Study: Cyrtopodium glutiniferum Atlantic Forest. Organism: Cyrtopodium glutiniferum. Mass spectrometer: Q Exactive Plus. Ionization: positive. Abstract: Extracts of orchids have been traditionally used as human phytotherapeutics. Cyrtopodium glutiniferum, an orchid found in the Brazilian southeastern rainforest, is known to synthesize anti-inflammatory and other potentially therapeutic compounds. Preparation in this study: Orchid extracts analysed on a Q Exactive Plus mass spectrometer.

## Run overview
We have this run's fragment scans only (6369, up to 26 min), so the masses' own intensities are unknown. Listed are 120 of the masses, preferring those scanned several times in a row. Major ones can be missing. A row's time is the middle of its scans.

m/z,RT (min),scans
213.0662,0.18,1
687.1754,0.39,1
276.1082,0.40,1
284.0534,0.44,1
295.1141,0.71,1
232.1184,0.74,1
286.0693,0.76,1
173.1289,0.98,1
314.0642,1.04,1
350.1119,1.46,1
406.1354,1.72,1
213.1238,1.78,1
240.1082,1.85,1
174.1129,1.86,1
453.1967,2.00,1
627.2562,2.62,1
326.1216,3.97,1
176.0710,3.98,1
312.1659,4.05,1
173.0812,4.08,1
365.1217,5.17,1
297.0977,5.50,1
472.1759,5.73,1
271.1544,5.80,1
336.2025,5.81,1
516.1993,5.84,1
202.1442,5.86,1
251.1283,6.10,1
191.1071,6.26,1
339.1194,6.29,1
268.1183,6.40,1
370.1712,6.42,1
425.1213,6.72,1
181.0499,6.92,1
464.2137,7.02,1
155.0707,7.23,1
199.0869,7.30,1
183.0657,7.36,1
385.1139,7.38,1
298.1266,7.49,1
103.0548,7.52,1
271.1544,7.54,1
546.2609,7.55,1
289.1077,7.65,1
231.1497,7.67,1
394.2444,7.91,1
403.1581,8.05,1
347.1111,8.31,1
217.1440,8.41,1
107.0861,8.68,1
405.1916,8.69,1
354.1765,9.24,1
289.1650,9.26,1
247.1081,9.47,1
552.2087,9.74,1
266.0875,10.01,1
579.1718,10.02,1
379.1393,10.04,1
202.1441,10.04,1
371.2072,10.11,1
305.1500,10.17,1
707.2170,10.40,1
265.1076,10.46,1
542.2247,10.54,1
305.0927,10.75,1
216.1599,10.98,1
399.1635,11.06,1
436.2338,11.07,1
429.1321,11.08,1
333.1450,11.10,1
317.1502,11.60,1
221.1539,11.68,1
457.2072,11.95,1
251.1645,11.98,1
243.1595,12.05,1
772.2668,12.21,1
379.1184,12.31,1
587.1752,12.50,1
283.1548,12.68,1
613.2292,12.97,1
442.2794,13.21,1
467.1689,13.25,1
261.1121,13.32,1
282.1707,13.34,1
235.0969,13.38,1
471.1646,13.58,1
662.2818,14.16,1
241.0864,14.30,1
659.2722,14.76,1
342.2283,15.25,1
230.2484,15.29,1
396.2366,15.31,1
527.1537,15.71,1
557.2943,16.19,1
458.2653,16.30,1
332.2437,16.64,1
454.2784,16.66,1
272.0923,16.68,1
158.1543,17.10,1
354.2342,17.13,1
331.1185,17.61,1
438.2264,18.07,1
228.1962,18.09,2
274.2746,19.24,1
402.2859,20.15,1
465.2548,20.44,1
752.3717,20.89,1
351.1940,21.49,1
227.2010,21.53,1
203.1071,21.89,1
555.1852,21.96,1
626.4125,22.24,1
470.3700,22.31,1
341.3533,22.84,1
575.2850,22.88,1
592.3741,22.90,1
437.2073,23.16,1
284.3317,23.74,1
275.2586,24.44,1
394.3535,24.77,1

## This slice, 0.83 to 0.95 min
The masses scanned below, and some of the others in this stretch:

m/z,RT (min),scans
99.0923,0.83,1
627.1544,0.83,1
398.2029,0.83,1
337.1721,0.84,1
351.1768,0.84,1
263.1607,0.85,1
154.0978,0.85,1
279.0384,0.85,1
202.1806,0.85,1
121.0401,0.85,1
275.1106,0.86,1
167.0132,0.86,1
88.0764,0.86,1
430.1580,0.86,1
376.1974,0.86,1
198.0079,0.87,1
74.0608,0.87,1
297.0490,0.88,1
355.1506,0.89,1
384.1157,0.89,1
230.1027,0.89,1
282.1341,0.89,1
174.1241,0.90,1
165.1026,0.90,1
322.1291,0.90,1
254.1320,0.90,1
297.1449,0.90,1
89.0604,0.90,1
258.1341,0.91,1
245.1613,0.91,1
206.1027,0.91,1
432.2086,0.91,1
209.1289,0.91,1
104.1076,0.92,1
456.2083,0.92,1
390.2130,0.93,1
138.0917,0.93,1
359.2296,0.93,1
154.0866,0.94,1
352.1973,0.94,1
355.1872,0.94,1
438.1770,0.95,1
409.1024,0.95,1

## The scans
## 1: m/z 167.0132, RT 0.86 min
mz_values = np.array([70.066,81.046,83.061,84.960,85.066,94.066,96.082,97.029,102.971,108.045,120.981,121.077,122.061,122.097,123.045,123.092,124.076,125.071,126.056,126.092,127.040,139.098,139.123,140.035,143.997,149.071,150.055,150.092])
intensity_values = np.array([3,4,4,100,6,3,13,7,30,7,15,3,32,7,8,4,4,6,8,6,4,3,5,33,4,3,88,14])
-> Unknown.

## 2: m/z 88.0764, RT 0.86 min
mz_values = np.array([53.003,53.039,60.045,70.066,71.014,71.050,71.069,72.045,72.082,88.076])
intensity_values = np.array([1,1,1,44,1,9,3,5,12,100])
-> Mass differences fit NH3 to 71.050, H2O to 70.066. Low-mass fragments fit 72.082 C4H10N+, 72.045 C3H6NO+, 71.050 C4H7O+.

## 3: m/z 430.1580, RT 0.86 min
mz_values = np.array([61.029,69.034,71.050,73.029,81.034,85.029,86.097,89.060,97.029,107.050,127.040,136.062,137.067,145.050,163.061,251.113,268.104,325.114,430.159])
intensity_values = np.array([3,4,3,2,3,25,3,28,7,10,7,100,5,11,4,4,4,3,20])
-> Best ion formula, uncertain: C16H24N5O9+.
Candidates for C16H23N5O9 [M+H]+, with the chance of each:
  Nc1ncnc2c1ncn2C1OC(CO)C(OC2OC(CO)C(O)C(O)C2O)C1O, p=0.08
  Nc1ncnc2c1ncn2C1OC(COC2OC(CO)C(O)C(O)C2O)C(O)C1O (in silico), p=0.03
  none of these, p=0.89

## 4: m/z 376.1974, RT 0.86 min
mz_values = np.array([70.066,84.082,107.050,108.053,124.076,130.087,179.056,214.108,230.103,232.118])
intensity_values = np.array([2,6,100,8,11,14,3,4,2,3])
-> Best ion formula, uncertain: C17H30NO8+.

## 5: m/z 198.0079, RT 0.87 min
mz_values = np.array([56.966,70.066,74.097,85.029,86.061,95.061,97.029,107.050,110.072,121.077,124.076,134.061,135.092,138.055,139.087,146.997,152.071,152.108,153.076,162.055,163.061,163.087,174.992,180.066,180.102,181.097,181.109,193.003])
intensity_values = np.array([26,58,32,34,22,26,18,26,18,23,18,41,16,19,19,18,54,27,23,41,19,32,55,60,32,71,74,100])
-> No confident match or formula.

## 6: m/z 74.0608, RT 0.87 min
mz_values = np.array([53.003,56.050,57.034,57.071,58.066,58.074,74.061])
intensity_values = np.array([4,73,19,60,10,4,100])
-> Best ion formula, uncertain: C3H8NO+.
Candidates for C3H7NO [M+H]+, with the chance of each:
  N-Methylacetamide, CNC(C)=O, p=0.14
  Propanamide, CCC(N)=O, p=0.11
  3-methylaziridin-2-ol, CC1NC1O, p=0.09
  Acetone oxime, CC(C)=NO, p=0.06
  3-aminoprop-2-en-1-ol, NC=CCO, p=0.05
  none of these, p=0.55

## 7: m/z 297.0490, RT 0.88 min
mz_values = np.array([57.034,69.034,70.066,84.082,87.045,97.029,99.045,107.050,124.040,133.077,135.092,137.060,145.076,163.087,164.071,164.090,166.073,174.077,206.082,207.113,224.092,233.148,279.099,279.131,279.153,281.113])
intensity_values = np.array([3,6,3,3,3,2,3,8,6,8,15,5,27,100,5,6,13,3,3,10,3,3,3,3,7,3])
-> Low-mass fragments fit 166.073 C6H8N5O+, 145.076 C9H9N2+, 124.040 C6H6NO2+, 107.050 C7H7O+, 69.034 C4H5O+.

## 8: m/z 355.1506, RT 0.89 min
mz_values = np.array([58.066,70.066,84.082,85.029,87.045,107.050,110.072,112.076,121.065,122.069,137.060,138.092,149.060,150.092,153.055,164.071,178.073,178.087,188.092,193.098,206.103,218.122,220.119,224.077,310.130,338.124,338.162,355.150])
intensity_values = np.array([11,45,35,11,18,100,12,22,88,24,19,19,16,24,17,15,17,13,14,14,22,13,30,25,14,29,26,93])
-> Best ion formula, uncertain: C16H23N2O7+.

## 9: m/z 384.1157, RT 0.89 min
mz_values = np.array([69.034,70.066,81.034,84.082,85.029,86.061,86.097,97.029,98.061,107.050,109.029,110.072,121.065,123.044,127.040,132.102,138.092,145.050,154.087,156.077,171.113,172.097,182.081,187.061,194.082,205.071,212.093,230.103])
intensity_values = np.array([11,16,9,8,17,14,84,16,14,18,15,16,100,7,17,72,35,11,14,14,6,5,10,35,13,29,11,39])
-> Best ion formula, uncertain: C14H18N5O8+. This spectrum alone may not be enough to confirm it.
Candidates for C14H17N5O8 [M+H]+, with the chance of each:
  S-N6-succinyladenosine, O=C(O)CC(Nc1ncnc2c1ncn2C1OC(CO)C(O)C1O)C(=O)O, p=0.47
  none of these, p=0.53

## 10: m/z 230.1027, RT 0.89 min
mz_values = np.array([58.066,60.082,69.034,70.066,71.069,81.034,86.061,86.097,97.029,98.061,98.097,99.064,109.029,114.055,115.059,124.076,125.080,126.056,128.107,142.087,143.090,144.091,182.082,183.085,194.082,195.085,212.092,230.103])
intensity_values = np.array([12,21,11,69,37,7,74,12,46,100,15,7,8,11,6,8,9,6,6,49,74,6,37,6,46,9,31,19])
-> Best ion formula, uncertain: C10H16NO5+.

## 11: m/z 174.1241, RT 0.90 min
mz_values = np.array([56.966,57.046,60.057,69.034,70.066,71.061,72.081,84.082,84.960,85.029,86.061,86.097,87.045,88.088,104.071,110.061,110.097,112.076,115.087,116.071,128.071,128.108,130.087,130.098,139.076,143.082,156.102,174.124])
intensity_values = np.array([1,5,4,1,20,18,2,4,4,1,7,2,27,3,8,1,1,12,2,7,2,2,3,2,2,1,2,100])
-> Ion C7H16N3O2+, likely [M+H]+ of C7H15N3O2; structure open. Likely class: Carboxylic acids and derivatives.

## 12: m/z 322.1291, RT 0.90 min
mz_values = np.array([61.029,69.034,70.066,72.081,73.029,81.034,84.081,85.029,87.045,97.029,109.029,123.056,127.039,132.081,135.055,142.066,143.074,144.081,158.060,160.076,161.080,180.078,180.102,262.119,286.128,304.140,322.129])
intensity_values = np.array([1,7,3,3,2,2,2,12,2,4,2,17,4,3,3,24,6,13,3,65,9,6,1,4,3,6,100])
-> Ion C16H20NO6+, likely [M+H]+ of C16H19NO6; structure open.

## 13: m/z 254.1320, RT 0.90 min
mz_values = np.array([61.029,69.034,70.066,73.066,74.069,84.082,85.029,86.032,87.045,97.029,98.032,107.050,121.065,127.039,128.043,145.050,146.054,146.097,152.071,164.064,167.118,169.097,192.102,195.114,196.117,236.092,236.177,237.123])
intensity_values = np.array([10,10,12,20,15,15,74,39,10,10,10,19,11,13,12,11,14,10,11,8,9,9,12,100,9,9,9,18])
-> Mass differences fit C6H12O6 to 74.069. Low-mass fragments fit 121.065 C8H9O+, 107.050 C7H7O+, 84.082 C5H10N+, 70.066 C4H8N+, 69.034 C4H5O+. Often a marker: 84.082 (lysine or pipecolate immonium); isomers are possible.

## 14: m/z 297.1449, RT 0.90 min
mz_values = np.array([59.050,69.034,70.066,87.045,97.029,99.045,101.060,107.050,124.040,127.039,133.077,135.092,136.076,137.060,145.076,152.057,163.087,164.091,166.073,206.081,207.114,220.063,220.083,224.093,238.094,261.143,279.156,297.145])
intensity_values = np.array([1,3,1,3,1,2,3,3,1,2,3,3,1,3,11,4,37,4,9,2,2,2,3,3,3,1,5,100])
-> Candidate ion formulas, none certain: C14H21N2O5+ 0.33. Low-mass fragments fit 166.073 C6H8N5O+, 163.087 C9H11N2O+, 145.076 C9H9N2+, 133.077 C8H9N2+, 107.050 C7H7O+.

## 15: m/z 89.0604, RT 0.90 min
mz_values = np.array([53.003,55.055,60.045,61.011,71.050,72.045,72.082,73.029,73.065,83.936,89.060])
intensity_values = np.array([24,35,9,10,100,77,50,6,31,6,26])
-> Mass differences fit H2O to 71.050. Low-mass fragments fit 73.065 C4H9O+, 73.029 C3H5O2+, 71.050 C4H7O+.

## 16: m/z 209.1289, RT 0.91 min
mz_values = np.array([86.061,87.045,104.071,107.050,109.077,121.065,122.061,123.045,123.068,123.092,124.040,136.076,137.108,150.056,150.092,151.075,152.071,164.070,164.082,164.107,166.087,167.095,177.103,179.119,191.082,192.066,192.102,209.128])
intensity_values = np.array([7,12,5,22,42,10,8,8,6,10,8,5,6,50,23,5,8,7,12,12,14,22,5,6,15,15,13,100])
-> Ion formula C11H17N2O2+; adduct and structure open.

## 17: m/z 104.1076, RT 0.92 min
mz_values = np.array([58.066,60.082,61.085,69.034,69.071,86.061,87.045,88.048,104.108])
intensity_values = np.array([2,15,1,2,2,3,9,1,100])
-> Choline, C[N+](C)(C)CCO; C5H14NO, [M]+. No standard was run. Likely class: Organonitrogen compounds.
Candidates for C5H14NO [M]+, with the chance of each:
  Choline, C[N+](C)(C)CCO, p=0.95
  none of these, p=0.05

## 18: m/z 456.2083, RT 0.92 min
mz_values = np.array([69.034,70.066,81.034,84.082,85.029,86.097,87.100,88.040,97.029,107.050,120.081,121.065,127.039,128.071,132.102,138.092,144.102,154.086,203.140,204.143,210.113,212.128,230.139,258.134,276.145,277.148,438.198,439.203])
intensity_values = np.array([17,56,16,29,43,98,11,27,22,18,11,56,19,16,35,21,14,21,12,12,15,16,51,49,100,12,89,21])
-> Ion C18H34NO12+, likely [M+H]+ of C18H33NO12; structure open.

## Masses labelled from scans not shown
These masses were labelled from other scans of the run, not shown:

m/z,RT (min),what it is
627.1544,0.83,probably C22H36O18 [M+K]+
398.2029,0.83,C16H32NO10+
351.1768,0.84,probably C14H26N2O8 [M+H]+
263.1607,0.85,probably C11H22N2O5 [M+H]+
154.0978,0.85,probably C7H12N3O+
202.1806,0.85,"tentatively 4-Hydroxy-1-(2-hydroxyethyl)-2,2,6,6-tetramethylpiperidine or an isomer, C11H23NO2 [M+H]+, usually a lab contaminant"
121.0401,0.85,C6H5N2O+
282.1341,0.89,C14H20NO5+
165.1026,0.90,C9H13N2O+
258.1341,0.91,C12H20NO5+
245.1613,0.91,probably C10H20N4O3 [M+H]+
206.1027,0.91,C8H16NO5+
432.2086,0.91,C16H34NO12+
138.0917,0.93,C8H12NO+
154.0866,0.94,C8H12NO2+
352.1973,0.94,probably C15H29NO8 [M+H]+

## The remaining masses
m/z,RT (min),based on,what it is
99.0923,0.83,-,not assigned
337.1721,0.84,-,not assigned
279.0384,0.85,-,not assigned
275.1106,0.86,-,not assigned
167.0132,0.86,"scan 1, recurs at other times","not assigned (perhaps background, or a peak's tail)"
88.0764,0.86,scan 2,not assigned
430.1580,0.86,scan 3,tentatively C16H24N5O9+
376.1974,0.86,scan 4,tentatively C17H30NO8+
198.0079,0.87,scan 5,not assigned
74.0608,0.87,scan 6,tentatively C3H8NO+
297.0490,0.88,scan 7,not assigned
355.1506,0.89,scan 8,tentatively C16H23N2O7+
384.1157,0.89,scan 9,tentatively C14H18N5O8+
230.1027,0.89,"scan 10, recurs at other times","tentatively C10H16NO5+ (perhaps background, or a peak's tail)"
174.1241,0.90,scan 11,probably C7H15N3O2 [M+H]+
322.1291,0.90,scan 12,probably C16H19NO6 [M+H]+
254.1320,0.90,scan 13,not assigned
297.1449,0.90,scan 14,not assigned
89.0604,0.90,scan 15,not assigned
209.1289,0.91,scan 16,C11H17N2O2+
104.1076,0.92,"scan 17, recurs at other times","Choline, C5H14NO [M]+ (perhaps background, or a peak's tail)"
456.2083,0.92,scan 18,probably C18H33NO12 [M+H]+
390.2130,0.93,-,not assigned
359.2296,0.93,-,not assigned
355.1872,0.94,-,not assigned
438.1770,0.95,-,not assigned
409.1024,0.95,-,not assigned